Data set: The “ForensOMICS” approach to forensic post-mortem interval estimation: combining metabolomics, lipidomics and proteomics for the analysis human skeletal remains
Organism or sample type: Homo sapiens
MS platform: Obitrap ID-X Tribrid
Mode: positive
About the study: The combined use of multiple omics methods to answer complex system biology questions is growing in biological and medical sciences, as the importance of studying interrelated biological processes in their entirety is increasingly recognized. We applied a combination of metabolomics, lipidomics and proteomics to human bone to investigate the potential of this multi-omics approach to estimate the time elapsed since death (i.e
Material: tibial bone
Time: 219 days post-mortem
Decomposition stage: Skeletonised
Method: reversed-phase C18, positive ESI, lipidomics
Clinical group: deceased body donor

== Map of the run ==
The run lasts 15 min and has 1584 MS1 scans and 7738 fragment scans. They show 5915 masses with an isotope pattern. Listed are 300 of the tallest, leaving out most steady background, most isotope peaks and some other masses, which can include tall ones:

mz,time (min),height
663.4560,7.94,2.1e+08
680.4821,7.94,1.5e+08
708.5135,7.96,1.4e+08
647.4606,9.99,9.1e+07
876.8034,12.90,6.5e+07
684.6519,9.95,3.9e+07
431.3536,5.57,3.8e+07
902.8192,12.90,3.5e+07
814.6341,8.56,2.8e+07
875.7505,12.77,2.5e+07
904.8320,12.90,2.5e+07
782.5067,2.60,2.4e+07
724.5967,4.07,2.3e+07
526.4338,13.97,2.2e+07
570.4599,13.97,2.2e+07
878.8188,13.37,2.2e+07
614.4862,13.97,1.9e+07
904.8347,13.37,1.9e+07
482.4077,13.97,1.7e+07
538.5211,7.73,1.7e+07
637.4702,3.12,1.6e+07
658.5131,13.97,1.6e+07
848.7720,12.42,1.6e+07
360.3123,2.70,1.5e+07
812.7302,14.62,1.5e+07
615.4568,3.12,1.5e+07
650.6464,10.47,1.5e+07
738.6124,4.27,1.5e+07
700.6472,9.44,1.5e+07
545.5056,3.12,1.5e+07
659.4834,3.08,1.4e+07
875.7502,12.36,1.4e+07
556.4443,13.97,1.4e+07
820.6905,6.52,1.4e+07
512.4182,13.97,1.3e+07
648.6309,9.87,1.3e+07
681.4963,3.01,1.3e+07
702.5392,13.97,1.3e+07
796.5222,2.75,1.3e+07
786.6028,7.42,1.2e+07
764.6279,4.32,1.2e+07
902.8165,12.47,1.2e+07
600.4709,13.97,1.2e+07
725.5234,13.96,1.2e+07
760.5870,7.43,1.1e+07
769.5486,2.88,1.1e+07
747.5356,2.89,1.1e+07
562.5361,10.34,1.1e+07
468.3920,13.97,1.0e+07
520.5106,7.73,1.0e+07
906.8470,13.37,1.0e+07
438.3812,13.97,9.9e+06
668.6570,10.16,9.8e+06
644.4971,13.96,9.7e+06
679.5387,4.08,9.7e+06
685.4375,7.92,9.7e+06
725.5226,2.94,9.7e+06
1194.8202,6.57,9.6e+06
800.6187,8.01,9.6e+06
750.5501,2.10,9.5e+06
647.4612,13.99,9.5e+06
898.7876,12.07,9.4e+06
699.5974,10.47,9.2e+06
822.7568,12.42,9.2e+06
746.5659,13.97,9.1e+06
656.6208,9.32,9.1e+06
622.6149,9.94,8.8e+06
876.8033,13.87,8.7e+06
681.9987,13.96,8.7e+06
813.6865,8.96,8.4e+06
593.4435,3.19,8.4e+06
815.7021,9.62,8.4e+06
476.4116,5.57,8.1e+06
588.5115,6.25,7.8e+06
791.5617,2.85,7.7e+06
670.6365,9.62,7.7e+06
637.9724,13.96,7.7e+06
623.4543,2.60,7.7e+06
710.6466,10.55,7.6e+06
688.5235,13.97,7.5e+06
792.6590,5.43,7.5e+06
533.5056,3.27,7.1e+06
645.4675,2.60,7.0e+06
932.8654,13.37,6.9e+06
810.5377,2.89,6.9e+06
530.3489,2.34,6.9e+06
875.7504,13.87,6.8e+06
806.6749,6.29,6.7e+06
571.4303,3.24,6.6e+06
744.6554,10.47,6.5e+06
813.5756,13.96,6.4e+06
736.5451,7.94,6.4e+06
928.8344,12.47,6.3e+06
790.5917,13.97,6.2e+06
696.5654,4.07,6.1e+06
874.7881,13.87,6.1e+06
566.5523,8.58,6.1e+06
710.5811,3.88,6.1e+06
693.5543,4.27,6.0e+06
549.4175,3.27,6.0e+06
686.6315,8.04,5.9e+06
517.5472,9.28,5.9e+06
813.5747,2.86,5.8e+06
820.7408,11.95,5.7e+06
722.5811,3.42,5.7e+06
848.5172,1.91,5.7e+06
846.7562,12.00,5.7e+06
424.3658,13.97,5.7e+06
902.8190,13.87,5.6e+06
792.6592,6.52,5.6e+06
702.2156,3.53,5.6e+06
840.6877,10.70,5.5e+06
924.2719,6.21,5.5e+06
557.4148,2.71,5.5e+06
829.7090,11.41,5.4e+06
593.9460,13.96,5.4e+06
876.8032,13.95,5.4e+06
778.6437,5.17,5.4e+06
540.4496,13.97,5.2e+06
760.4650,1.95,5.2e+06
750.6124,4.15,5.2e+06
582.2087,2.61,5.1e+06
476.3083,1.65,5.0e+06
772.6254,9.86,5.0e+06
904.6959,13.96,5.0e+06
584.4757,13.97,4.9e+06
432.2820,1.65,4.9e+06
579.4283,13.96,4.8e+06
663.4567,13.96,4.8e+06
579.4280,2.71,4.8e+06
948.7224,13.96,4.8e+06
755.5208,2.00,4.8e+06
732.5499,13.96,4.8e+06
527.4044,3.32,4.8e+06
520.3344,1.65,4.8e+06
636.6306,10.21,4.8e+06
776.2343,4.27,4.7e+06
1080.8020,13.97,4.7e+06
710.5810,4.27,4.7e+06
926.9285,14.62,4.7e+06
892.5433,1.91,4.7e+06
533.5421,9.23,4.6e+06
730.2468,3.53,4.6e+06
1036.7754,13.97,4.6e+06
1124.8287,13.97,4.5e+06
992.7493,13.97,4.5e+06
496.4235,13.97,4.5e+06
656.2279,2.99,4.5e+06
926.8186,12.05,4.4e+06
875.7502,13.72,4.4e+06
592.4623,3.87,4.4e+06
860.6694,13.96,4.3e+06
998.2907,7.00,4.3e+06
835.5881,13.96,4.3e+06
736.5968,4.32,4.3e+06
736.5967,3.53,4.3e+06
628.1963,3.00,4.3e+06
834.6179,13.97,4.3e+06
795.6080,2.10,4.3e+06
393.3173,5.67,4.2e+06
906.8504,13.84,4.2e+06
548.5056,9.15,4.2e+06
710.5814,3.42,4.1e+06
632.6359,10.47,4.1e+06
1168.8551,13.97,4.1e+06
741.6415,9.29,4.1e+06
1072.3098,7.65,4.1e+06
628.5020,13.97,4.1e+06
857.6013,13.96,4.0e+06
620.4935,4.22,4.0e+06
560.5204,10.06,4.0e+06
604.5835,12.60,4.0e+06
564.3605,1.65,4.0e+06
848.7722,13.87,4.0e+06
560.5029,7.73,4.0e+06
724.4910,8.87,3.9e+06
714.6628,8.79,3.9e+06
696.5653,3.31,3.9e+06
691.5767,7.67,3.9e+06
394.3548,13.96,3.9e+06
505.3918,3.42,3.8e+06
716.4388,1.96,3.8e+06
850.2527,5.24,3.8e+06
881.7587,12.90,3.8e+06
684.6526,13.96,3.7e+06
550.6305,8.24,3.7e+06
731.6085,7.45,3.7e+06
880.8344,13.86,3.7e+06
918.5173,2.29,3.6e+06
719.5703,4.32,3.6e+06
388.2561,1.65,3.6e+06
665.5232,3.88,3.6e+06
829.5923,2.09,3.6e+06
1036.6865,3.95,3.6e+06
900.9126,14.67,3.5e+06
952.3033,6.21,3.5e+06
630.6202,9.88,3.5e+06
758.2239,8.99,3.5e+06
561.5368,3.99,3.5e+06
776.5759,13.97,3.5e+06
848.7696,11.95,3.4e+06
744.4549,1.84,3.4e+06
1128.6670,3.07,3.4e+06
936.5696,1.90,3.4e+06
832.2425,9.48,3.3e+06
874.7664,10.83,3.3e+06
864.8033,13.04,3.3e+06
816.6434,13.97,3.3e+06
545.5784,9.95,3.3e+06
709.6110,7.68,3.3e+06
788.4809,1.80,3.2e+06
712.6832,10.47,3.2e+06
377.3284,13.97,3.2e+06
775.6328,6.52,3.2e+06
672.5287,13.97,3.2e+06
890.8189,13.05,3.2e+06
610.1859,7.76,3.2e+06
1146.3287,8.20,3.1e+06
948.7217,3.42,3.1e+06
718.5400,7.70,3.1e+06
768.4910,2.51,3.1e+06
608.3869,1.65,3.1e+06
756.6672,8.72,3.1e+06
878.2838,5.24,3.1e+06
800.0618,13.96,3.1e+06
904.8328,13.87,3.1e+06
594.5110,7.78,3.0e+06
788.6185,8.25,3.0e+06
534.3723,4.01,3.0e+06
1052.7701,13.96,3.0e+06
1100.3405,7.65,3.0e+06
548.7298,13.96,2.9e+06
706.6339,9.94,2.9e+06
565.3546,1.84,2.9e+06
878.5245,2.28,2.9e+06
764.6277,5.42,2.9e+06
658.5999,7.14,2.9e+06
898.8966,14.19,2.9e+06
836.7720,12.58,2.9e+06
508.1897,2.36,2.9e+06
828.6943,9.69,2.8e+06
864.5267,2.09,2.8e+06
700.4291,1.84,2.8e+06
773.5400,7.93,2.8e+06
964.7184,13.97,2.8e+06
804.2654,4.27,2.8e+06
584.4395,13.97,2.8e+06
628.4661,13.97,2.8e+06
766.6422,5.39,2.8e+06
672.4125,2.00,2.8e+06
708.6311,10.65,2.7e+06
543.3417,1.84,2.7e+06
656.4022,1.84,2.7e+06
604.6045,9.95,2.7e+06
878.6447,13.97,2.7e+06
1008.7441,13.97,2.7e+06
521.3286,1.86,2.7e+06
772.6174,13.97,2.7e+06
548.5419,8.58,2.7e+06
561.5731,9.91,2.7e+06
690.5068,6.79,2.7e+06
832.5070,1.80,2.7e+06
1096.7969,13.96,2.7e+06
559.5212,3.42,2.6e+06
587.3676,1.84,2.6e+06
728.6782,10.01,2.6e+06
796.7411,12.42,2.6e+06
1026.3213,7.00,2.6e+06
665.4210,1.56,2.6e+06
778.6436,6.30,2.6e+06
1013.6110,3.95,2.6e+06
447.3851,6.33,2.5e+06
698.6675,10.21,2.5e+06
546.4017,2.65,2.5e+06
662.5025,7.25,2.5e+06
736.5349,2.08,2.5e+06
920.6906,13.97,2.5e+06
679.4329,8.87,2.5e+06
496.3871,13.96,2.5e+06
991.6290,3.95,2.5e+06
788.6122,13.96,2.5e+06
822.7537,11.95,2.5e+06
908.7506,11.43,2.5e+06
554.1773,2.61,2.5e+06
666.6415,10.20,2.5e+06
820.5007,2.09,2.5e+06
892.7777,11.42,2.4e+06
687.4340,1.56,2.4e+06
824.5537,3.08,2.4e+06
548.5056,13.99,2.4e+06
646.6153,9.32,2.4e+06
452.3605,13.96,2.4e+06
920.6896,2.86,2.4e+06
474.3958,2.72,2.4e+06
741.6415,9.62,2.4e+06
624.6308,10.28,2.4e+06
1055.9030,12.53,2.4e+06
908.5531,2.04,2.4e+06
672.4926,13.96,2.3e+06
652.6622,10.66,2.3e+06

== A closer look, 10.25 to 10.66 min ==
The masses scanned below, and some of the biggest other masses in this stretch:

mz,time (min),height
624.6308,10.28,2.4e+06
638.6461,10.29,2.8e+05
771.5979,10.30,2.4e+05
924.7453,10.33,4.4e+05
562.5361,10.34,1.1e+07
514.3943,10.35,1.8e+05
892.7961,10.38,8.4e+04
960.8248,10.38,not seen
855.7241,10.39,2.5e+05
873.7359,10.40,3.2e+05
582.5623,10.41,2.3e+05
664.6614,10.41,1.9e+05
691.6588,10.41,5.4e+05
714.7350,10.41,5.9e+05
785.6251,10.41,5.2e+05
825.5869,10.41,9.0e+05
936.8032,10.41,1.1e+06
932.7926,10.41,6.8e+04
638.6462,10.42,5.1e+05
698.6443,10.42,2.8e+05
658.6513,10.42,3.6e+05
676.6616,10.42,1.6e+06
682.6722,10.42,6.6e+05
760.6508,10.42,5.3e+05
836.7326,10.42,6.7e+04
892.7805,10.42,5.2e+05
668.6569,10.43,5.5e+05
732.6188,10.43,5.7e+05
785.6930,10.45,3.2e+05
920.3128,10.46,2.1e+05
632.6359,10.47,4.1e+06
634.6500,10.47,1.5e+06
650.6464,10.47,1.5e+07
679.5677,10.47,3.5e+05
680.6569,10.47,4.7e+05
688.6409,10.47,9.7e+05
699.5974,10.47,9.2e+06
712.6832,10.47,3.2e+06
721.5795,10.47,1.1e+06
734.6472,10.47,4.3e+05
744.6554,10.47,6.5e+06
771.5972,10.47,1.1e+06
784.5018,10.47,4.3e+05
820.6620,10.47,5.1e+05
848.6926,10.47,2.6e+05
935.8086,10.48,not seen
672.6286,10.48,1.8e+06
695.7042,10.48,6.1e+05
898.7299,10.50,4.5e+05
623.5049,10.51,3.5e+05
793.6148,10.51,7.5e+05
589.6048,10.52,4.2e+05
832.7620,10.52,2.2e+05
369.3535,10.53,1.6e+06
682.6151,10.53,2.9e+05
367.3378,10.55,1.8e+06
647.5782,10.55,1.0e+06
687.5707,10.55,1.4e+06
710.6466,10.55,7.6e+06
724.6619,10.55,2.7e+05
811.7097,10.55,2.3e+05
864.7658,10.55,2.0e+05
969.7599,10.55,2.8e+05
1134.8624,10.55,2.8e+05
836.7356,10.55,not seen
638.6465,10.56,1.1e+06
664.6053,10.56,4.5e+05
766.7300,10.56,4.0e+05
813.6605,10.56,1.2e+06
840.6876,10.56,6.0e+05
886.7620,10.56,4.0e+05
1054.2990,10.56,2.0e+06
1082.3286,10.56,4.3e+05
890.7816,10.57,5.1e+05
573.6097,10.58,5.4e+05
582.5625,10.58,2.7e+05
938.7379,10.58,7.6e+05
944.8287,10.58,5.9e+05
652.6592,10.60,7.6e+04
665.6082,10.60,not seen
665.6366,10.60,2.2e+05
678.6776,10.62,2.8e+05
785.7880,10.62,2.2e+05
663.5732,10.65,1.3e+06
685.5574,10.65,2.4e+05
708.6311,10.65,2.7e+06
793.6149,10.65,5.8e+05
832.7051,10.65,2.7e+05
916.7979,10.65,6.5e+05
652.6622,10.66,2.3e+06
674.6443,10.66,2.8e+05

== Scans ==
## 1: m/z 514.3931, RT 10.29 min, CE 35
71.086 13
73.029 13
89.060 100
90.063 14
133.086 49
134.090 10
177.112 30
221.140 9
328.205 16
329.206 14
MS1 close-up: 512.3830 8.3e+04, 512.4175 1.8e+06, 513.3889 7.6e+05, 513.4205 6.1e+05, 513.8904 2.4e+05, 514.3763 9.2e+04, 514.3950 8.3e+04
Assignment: Low-mass fragments fit 89.060 C4H9O2+, 73.029 C3H5O2+, 71.086 C5H11+. Often a marker: 89.060 (polyethylene glycol unit); isomers are possible. The spectrum may be mixed.

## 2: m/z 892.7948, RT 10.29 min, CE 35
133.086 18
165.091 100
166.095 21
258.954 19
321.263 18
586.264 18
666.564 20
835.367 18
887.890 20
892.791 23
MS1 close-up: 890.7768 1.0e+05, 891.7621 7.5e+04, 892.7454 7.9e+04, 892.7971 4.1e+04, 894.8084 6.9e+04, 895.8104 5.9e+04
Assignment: Best ion formula, uncertain: C55H106NO7+. A better scan would help confirm this. The spectrum may be mixed.

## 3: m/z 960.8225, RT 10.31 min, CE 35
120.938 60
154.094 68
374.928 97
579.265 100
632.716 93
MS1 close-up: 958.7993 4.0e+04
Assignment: Best ion formula, uncertain: C59H110NO8+. A better scan would help confirm this. Some main peaks are unassigned, so the spectrum may be mixed.

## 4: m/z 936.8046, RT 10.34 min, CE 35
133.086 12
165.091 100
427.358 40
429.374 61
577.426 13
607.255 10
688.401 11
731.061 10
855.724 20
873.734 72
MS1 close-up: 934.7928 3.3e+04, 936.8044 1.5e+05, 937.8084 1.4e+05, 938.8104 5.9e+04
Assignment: Best ion formula, uncertain: C60H106NO6+.
Assigned peaks: 165.091 = C10H13O2+; 427.358 = C29H47O2+; 429.374 = C29H49O2+; 855.724 = C58H95O4+; 873.734 = C58H97O5+

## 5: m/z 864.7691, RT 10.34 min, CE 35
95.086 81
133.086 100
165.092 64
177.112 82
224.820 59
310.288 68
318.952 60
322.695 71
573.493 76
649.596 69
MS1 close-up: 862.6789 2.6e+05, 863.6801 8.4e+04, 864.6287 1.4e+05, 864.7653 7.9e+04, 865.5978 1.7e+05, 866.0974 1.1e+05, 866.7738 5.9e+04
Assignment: Composition C53H102NO7+; not identified further. A better scan would help confirm this. The spectrum may be mixed.

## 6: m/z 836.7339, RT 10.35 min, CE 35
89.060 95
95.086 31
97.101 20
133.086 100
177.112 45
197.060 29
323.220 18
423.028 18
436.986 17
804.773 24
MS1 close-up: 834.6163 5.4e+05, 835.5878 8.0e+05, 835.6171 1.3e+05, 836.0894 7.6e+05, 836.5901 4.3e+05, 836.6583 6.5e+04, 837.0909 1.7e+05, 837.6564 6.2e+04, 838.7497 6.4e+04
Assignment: Best ion formula, uncertain: C51H98NO7+.
Assigned peaks: 95.086 = C7H11+; 97.101 = C7H13+; 197.060 = C13H9O2+

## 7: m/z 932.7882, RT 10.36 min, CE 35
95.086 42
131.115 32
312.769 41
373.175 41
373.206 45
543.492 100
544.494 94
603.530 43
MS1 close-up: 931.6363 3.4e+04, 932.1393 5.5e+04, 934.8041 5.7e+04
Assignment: Best ion formula, uncertain: C57H104NO8+. The selected precursor is its M+2 isotope peak.

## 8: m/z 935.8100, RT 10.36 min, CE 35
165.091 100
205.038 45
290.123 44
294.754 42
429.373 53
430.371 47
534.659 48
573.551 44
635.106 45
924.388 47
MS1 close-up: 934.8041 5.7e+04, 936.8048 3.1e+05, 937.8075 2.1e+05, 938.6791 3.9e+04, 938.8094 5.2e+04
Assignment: Best ion formula, uncertain: C61H107O6+. A better scan would help confirm this. Some main peaks are unassigned, so the spectrum may be mixed.

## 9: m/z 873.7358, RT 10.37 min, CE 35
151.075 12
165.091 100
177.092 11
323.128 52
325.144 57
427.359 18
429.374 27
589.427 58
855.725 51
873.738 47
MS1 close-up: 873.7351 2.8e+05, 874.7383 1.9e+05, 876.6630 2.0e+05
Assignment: Losses from the precursor: H2O to 855.725.

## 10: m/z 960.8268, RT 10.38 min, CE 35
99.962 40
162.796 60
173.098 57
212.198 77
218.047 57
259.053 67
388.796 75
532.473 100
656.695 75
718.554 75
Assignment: Best ion formula, uncertain: C59H110NO8+. A better scan would help confirm this. Some main peaks are unassigned, so the spectrum may be mixed.

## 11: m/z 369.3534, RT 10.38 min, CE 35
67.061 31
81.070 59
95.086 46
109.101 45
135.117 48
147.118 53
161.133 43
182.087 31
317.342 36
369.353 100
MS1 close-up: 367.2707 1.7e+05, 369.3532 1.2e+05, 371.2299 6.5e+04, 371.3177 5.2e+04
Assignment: Composition C27H45+; not identified further. (p = 0.93). Likely class: Steroids and steroid derivatives. A better scan would help confirm this.
Assigned peaks: 81.070 = C6H9+; 95.086 = C7H11+; 109.101 = C8H13+; 135.117 = C10H15+; 147.118 = C11H15+; 161.133 = C12H17+; 369.353 = C27H45+ precursor
Structure candidates, most likely first: Cholestan-3-One, CC(C)CCCC(C)C1CCC2C3CCC4CC(=O)CCC4(C)C3CCC12C as [M+H-H2O]+, p=0.14; 5-beta-cholestan-3-beta,6-beta-diol, CC(C)CCCC(C)C1CCC2C3CC(O)C4CC(O)CCC4(C)C3CCC12C as [M+H-2H2O]+, p=0.06; 5beta-cholestane-3alpha,7alpha-diol, CC(C)CCCC(C)C1CCC2C3C(O)CC4CC(O)CCC4(C)C3CCC12C as [M+H-2H2O]+, p=0.05; 5alpha-Hydroxycholesterol, CC(C)CCCC(C)C1CCC2C3CCC4(O)CC(O)CCC4(C)C3CCC12C as [M+H-2H2O]+, p=0.05; CC(C)CCCC(C)C1CCC2C3CCC4CC(O)CC(O)C4(C)C3CCC12C as [M+H-2H2O]+, p=0.04; none of these, p=0.66

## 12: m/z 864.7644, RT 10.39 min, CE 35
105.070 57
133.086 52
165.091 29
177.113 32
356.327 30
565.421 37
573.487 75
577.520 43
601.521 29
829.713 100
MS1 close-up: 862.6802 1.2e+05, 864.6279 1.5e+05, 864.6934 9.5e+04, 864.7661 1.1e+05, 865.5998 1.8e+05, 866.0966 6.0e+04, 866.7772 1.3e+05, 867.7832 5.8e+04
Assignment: Composition C53H102NO7+; not identified further. A better scan would help confirm this. The spectrum may be mixed.

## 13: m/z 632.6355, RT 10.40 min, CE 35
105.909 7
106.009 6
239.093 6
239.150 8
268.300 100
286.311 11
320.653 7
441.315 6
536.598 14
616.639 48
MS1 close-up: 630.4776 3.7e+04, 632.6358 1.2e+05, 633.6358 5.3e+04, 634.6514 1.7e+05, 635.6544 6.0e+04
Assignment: Likely the lipid Cer 42:1;O2 (C42H83NO3, [M+H-H2O]+). This ion alone may not settle the call. (p = 0.85).
Assigned peaks: 268.300 = C18H38N+; 286.311 = C18H40NO+

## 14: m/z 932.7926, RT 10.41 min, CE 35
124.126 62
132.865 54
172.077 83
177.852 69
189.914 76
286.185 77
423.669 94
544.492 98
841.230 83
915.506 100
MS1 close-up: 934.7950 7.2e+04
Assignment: Composition C57H106NO8+; not identified further. A better scan would help confirm this. Some main peaks are unassigned, so the spectrum may be mixed.

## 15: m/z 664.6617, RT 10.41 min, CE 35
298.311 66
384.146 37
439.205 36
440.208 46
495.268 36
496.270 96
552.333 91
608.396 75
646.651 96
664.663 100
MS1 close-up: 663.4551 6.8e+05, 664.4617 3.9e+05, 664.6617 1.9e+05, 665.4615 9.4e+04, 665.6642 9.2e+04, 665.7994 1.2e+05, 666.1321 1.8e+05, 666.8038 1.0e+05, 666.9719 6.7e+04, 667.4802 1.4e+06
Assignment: Likely formula C43H85NO3 ([M+H]+, ion C43H86NO3+). The spectrum may be mixed.

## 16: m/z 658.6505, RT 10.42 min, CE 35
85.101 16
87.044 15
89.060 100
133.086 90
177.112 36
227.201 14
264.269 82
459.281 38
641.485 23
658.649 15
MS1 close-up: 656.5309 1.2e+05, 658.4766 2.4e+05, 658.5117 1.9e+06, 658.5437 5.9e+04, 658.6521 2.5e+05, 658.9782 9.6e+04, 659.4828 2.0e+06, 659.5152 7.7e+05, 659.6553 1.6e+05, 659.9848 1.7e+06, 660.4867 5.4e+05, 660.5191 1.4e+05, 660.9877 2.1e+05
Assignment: Tentatively the lipid Cer 44:2;O2 (C44H85NO3, [M+H-H2O]+). This ion alone may not settle the call. (p = 0.54) The spectrum may be mixed.
Assigned peaks: 85.101 = C6H13+; 87.044 = C4H7O2+; 227.201 = C14H27O2+; 264.269 = C18H34N+; 658.649 = C44H84NO2+ precursor

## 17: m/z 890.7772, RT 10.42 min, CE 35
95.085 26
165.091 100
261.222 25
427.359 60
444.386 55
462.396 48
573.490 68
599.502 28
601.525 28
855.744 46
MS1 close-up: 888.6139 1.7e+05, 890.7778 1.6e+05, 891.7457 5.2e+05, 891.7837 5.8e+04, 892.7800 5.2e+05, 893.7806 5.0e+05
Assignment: Low-mass fragments fit 95.085 C7H11+.

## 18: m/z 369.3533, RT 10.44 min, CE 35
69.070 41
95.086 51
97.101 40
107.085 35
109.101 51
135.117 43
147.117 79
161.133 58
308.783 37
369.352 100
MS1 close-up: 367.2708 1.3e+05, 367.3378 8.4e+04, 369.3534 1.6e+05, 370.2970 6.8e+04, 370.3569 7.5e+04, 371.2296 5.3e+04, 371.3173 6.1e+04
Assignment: Best ion formula, uncertain: C27H45+. (p = 0.61).
Assigned peaks: 69.070 = C5H9+; 95.086 = C7H11+; 97.101 = C7H13+; 107.085 = C8H11+; 109.101 = C8H13+; 135.117 = C10H15+; 147.117 = C11H15+; 161.133 = C12H17+; 369.352 = C27H45+ precursor

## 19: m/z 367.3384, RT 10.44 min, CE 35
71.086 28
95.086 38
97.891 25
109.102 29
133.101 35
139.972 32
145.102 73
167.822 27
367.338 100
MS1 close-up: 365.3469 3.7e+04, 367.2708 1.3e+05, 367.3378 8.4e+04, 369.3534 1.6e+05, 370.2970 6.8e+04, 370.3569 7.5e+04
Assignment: Tentatively 4beta-hydroxy-cholesterol (LMST01010014), CC(C)CCCC(C)C1CCC2C3CC=C4C(O)C(O)CCC4(C)C3CCC12C or a related isomer (C27H46O2, [M+H-2H2O]+). (p = 0.69) Likely class: Steroids and steroid derivatives. A better scan would help confirm this. The spectrum may be mixed.
Assigned peaks: 71.086 = C5H11+; 95.086 = C7H11+; 109.102 = C8H13+; 145.102 = C11H13+; 367.338 = C27H43+ precursor
Structure candidates for C27H46O2 [M+H-2H2O]+, most likely first: 4beta-hydroxy-cholesterol (LMST01010014), CC(C)CCCC(C)C1CCC2C3CC=C4C(O)C(O)CCC4(C)C3CCC12C, p=0.40; 7alpha-Hydroxycholesterol, CC(C)CCCC(C)C1CCC2C3C(O)C=C4CC(O)CCC4(C)C3CCC12C, p=0.11; CC(C)CCCC(C)C1CCC2C3C=CC4(O)CC(O)CCC4(C)C3CCC12C, p=0.07; CC(C)CCCC(C)C1CCC2C3CC(O)C4=CC(O)CCC4(C)C3CCC12C, p=0.06; 20S-Hydroxycholesterol, CC(C)CCCC(C)(O)C1CCC2C3CC=C4CC(O)CCC4(C)C3CCC21C, p=0.05; none of these, p=0.31

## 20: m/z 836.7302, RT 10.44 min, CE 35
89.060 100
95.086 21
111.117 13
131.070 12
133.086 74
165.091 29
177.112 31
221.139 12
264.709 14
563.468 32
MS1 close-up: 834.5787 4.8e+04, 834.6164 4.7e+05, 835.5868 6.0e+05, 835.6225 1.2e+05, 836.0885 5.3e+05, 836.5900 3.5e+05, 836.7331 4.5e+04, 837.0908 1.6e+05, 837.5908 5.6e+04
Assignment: Low-mass fragments fit 131.070 C6H11O3+, 111.117 C8H15+, 95.086 C7H11+, 89.060 C4H9O2+. Often a marker: 89.060 (polyethylene glycol unit); isomers are possible. The spectrum may be mixed.

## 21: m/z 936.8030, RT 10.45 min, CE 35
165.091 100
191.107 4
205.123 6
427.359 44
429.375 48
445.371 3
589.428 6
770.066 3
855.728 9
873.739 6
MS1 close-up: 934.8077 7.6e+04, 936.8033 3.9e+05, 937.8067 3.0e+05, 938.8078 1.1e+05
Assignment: Best ion formula, uncertain: C60H106NO6+. (p = 0.71).
Assigned peaks: 165.091 = C10H13O2+; 191.107 = C12H15O2+; 205.123 = C13H17O2+

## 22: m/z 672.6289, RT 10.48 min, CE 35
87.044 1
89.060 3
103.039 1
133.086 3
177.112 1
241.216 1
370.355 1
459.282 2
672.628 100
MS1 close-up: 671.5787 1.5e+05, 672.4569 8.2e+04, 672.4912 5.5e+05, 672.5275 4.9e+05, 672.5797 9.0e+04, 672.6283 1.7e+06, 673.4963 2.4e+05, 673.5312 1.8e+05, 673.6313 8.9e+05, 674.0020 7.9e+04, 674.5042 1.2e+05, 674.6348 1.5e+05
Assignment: [M+Na]+ of Cer 42:1;O2, C42H83NO3. This ion alone may not settle the call. (p = 0.91).
Assigned peaks: 87.044 = C4H7O2+; 103.039 = C4H7O3+; 241.216 = C15H29O2+; 672.628 = C42H83NNaO3+ precursor

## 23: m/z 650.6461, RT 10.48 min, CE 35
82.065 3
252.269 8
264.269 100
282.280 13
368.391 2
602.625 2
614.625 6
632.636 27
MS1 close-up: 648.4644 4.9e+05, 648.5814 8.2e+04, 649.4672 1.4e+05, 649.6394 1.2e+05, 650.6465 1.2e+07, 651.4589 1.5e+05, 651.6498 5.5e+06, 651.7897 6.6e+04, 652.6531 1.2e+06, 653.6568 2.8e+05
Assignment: Appears at about the same time as scan 22, and the two masses fit one molecule, C42H83NO3, as [M+Na]+ there and [M+H]+ here. ceramide; Cer 18:1;O2/24:0; C42H83NO3; [M+H]+. Double-bond positions are not determined.
Assigned peaks: 252.269 = C17H34N+; 264.269 = C18H34N+; 282.280 = C18H36NO+; 614.625 = C42H80NO+ loss of 2 H2O; 632.636 = C42H82NO2+ loss of H2O

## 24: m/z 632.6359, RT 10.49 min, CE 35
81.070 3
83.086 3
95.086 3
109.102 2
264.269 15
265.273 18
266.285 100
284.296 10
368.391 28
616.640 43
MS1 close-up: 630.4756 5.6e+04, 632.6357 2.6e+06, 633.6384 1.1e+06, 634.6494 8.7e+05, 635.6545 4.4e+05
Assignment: Likely formula C42H83NO3 ([M+H-H2O]+, ion C42H82NO2+). (p = 0.92).
Assigned peaks: 264.269 = C18H34N+; 266.285 = C18H36N+; 284.296 = C18H38NO+

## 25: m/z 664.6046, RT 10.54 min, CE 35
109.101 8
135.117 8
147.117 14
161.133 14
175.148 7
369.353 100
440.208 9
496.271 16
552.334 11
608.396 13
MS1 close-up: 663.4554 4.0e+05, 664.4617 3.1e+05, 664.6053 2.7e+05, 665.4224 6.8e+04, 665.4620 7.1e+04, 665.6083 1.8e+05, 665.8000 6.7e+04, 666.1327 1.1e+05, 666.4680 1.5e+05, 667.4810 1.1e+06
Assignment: Level 3: C45H74O2 | [M+NH4]+ | CE 18:3 or isomer. The chain is known only by its carbons and double bonds. Compound class: cholesteryl ester.
Assigned peaks: 109.101 = C8H13+; 135.117 = C10H15+; 147.117 = C11H15+; 161.133 = C12H17+; 175.148 = C13H19+; 369.353 = C27H45+

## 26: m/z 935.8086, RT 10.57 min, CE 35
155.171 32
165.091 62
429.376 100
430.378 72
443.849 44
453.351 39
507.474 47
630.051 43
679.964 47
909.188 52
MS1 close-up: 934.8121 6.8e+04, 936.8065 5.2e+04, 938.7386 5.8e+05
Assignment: Best ion formula, uncertain: C61H107O6+. A better scan would help confirm this.

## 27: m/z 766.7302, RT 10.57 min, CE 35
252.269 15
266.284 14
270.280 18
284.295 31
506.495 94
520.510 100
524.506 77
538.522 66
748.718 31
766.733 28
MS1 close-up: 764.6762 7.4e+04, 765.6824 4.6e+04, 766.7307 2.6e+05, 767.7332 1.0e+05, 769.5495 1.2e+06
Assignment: Likely formula C48H95NO5 ([M+H]+, ion C48H96NO5+). (p = 0.98). Likely class: Fatty Acyls.
Assigned peaks: 252.269 = C17H34N+; 266.284 = C18H36N+; 270.280 = C17H36NO+; 284.295 = C18H38NO+; 506.495 = C33H64NO2+; 520.510 = C34H66NO2+; 524.506 = C33H66NO3+; 538.522 = C34H68NO3+; 748.718 = C48H94NO4+ loss of H2O; 766.733 = C48H96NO5+ precursor

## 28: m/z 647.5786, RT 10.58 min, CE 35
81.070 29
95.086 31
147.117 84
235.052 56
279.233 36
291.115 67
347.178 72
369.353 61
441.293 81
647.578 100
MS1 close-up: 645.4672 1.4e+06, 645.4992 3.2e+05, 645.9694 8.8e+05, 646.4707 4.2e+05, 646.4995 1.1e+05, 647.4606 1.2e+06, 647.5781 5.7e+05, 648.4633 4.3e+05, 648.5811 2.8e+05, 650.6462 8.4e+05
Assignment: Comes out with scan 25, and together they fit one molecule, C45H74O2, as [M+NH4]+ there and [M+H]+ here. Likely the lipid CE 18:3 (C45H74O2, [M+H]+). A better scan would help confirm this. (p = 0.72) The spectrum may be mixed.
Assigned peaks: 81.070 = C6H9+; 95.086 = C7H11+; 147.117 = C11H15+; 279.233 = C18H31O2+; 369.353 = C27H45+; 647.578 = C45H75O2+ precursor

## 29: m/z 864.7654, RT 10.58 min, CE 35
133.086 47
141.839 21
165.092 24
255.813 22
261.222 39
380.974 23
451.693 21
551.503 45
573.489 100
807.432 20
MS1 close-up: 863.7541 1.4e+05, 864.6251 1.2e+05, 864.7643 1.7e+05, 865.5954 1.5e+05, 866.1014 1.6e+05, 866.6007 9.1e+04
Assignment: Composition C53H102NO7+; not identified further. A better scan would help confirm this.

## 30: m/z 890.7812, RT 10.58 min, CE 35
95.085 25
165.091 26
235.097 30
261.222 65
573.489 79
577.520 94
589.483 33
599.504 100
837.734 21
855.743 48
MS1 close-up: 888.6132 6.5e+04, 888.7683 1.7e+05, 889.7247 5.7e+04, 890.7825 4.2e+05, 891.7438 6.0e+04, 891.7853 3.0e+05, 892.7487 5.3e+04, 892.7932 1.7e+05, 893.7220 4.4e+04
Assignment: Composition C55H104NO7+; not identified further. (p = 0.96). Likely class: Glycerolipids. A better scan would help confirm this.
Assigned peaks: 95.085 = C7H11+; 165.091 = C10H13O2+; 235.097 = C13H15O4+; 261.222 = C18H29O+; 573.489 = C37H65O4+; 577.520 = C37H69O4+; 589.483 = C37H65O5+; 837.734 = C55H97O5+ loss of 2 H2O + NH3; 855.743 = C55H99O6+ loss of H2O + NH3

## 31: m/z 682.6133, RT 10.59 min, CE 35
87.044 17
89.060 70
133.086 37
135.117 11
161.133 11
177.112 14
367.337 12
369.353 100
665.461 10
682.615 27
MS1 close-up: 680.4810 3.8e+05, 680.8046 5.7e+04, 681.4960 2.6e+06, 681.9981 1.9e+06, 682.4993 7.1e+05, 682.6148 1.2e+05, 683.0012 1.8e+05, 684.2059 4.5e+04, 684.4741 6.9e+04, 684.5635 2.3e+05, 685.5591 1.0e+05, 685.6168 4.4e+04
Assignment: Likely the lipid CE 18:2;O (C45H76O3, [M+NH4]+). (p = 0.84) The spectrum may be mixed.
Assigned peaks: 87.044 = C4H7O2+; 135.117 = C10H15+; 161.133 = C12H17+; 367.337 = C27H43+; 369.353 = C27H45+; 682.615 = C45H80NO3+ precursor

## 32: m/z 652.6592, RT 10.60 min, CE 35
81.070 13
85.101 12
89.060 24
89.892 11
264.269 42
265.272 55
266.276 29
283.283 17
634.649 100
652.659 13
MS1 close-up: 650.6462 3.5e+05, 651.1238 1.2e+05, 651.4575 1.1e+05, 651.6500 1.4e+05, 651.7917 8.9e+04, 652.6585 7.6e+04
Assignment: Likely formula C42H85NO3 ([M+H]+, ion C42H86NO3+). (p = 0.84). Likely class: Sphingolipids. A better scan would help confirm this.
Assigned peaks: 81.070 = C6H9+; 85.101 = C6H13+; 264.269 = C18H34N+; 634.649 = C42H84NO2+ loss of H2O; 652.659 = C42H86NO3+ precursor

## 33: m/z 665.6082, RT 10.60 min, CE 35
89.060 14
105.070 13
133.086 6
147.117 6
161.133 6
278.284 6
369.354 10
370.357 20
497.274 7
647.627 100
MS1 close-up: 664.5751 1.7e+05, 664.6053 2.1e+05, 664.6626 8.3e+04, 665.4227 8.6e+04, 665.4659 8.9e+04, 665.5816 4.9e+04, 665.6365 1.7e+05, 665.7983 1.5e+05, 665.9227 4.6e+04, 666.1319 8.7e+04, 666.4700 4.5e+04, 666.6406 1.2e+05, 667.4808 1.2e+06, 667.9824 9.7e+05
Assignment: Best ion formula, uncertain: C45H78NO2+. The selected precursor is its M+1 isotope peak.

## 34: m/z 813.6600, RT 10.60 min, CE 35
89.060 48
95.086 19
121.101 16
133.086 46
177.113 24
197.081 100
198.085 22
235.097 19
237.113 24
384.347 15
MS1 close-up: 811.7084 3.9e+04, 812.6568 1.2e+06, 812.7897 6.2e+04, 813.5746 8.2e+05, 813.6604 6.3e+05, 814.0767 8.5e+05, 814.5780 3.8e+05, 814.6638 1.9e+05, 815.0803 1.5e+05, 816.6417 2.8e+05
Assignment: Low-mass fragments fit 121.101 C9H13+, 95.086 C7H11+, 89.060 C4H9O2+. Often a marker: 89.060 (polyethylene glycol unit); isomers are possible. The spectrum may be mixed.

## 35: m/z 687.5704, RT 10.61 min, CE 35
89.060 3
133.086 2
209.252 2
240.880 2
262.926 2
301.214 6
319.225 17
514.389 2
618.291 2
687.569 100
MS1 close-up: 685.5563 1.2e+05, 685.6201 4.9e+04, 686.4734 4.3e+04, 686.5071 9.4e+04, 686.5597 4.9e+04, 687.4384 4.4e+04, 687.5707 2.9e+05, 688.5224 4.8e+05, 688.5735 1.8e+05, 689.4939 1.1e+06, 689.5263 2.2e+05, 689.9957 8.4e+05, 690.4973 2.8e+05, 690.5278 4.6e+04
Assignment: Elutes with scan 31, and together they fit one molecule, C45H76O3, as [M+NH4]+ there and [M+Na]+ here. That would make the ion C45H76NaO3+.
Assigned peaks: 301.214 = C18H30NaO2+; 319.225 = C18H32NaO3+; 687.569 = C45H76NaO3+ precursor

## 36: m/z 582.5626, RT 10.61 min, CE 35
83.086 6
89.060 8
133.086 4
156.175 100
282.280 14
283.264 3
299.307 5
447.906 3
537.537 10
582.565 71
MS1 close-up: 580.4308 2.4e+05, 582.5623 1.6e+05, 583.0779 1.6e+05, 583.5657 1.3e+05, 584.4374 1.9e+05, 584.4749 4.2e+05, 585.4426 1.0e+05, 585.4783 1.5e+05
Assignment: Formula candidates: C40H72NO+, score 0.64. Under C40H72NO+: assigned product ions: 282.280 C18H36NO+, 156.175 C10H22N+, 83.086 C6H11+. The spectrum may be mixed.

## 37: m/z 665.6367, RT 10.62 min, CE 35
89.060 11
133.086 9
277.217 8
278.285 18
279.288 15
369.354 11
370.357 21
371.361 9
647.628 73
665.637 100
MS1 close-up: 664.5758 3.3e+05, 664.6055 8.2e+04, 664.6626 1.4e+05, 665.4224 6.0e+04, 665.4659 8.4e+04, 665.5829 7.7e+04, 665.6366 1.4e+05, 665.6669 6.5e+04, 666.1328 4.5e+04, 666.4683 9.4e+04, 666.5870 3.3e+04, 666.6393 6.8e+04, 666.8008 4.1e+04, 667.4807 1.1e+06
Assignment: Low-mass fragments fit 89.060 C4H9O2+. Often a marker: 89.060 (polyethylene glycol unit); isomers are possible. The spectrum may be mixed.

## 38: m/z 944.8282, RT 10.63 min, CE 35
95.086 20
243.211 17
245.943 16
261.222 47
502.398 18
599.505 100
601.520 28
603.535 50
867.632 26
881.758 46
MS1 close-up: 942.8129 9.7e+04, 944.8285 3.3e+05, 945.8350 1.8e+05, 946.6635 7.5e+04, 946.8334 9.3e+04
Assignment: Likely formula C59H106O7 ([M+NH4]+, ion C59H110NO7+). (p = 0.84). Likely class: Glycerolipids.
Assigned peaks: 95.086 = C7H11+; 243.211 = C18H27+; 261.222 = C18H29O+; 599.505 = C39H67O4+; 601.520 = C39H69O4+; 603.535 = C39H71O4+; 881.758 = C57H101O6+

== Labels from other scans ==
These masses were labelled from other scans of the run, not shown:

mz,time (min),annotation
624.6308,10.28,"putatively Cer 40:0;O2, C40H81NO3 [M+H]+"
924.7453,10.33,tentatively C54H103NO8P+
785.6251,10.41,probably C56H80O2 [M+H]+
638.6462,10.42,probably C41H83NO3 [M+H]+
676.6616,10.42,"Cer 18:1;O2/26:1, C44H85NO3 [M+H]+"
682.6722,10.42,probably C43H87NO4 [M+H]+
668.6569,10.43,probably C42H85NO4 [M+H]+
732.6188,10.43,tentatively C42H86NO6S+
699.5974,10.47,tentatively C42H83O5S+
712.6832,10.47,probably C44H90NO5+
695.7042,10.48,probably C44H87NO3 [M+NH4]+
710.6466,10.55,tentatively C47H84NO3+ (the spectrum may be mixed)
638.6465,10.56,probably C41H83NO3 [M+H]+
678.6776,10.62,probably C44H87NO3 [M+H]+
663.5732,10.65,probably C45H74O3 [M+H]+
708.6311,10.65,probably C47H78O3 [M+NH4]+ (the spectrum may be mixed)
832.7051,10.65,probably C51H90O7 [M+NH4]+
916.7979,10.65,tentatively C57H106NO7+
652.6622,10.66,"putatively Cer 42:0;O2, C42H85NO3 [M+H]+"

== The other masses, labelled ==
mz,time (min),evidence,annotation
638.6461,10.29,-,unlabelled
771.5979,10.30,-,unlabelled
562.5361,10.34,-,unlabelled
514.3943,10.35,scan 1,unlabelled
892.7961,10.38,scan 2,tentatively C55H106NO7+ (the spectrum may be mixed)
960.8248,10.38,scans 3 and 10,"tentatively C59H110NO8+ (the spectrum may be mixed) (not in the survey scan, so doubtful)"
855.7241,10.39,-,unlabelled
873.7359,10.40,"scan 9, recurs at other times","unlabelled (perhaps background, or a peak's tail)"
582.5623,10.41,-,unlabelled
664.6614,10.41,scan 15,probably C43H85NO3 [M+H]+ (the spectrum may be mixed)
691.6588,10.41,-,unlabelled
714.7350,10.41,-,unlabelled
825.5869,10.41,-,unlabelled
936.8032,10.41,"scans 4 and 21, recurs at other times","tentatively C60H106NO6+ (perhaps background, or a peak's tail)"
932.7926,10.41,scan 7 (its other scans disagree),perhaps an isotope peak of C57H104NO8+
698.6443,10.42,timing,probably [M+Na]+ of the molecule that gives 676.6616 (Cer 18:1;O2/26:1)
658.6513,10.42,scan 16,"tentatively Cer 44:2;O2, C44H85NO3 [M+H-H2O]+ (the spectrum may be mixed)"
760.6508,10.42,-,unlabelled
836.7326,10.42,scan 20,unlabelled
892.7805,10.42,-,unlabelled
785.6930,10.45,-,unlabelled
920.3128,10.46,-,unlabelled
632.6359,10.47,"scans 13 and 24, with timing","likely Cer 42:1;O2, C42H83NO3 [M+H-H2O]+, though it may just be an in-source fragment of the molecule that gives 650.6464 (Cer 18:1;O2/24:0)"
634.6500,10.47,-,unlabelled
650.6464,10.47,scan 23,"Cer 18:1;O2/24:0, C42H83NO3 [M+H]+"
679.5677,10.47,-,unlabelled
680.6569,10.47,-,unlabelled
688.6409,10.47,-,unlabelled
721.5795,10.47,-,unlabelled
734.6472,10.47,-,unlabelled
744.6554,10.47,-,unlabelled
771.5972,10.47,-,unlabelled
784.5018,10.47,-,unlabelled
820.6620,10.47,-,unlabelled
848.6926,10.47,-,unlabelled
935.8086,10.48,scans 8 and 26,"tentatively C61H107O6+ (the spectrum may be mixed) (not in the survey scan, so doubtful)"
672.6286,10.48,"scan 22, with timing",probably [M+Na]+ of the molecule that gives 650.6464 (Cer 18:1;O2/24:0)
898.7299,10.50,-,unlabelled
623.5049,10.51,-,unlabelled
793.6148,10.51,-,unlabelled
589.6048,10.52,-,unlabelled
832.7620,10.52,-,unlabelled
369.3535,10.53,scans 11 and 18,probably C27H45+
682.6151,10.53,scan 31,"likely CE 18:2;O, C45H76O3 [M+NH4]+ (the spectrum may be mixed)"
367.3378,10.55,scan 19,"tentatively 4beta-hydroxy-cholesterol (LMST01010014) or an isomer, C27H46O2 [M+H-2H2O]+ (the spectrum may be mixed)"
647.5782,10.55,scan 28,"likely CE 18:3, C45H74O2 [M+H]+ (the spectrum may be mixed)"
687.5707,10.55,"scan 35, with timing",probably [M+Na]+ of the molecule that gives 682.6151 (likely CE 18:2;O)
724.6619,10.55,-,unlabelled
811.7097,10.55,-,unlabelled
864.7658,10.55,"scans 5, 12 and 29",probably C53H102NO7+ (the spectrum may be mixed)
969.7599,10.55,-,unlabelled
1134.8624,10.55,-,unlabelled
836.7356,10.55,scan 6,"tentatively C51H98NO7+ (not in the survey scan, so doubtful)"
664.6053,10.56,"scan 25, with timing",probably [M+NH4]+ of the molecule that gives 647.5782 (likely CE 18:3)
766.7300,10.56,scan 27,probably C48H95NO5 [M+H]+
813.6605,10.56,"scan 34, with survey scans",probably an isotope peak of 812.6570
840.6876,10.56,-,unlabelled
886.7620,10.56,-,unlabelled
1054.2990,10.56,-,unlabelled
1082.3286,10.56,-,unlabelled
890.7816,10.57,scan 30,probably C55H104NO7+
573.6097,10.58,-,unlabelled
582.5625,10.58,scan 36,unlabelled
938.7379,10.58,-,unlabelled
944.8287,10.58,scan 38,probably C59H106O7 [M+NH4]+
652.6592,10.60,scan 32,probably C42H85NO3 [M+H]+
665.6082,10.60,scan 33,"perhaps an isotope peak of C45H78NO2+ (not in the survey scan, so doubtful)"
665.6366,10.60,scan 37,unlabelled
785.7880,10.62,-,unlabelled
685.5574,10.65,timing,probably [M+Na]+ of the molecule that gives 663.5732 (C45H74O3)
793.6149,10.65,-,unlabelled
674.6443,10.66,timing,probably [M+Na]+ of the molecule that gives 652.6622 (putatively Cer 42:0;O2)

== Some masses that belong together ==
- At 10.42 min, 2 masses probably come from one molecule, Cer 18:1;O2/26:1 (C44H85NO3): 676.6616 [M+H]+ and 698.6443 [M+Na]+.
- At 10.47 min, 2 masses probably come from one molecule, Cer 18:1;O2/24:0 (C42H83NO3): 650.6464 [M+H]+ and 672.6286 [M+Na]+.
- At 10.53 min, 2 masses probably come from one molecule, likely CE 18:2;O (C45H76O3): 682.6151 [M+NH4]+ and 687.5707 [M+Na]+.
- At 10.55 min, 2 masses probably come from one molecule, likely CE 18:3 (C45H74O2): 647.5782 [M+H]+ and 664.6053 [M+NH4]+.
- At 10.65 min, 2 masses probably come from one molecule, C45H74O3: 663.5732 [M+H]+ and 685.5574 [M+Na]+.
- At 10.66 min, 2 masses probably come from one molecule, putatively Cer 42:0;O2 (C42H85NO3): 652.6622 [M+H]+ and 674.6443 [M+Na]+.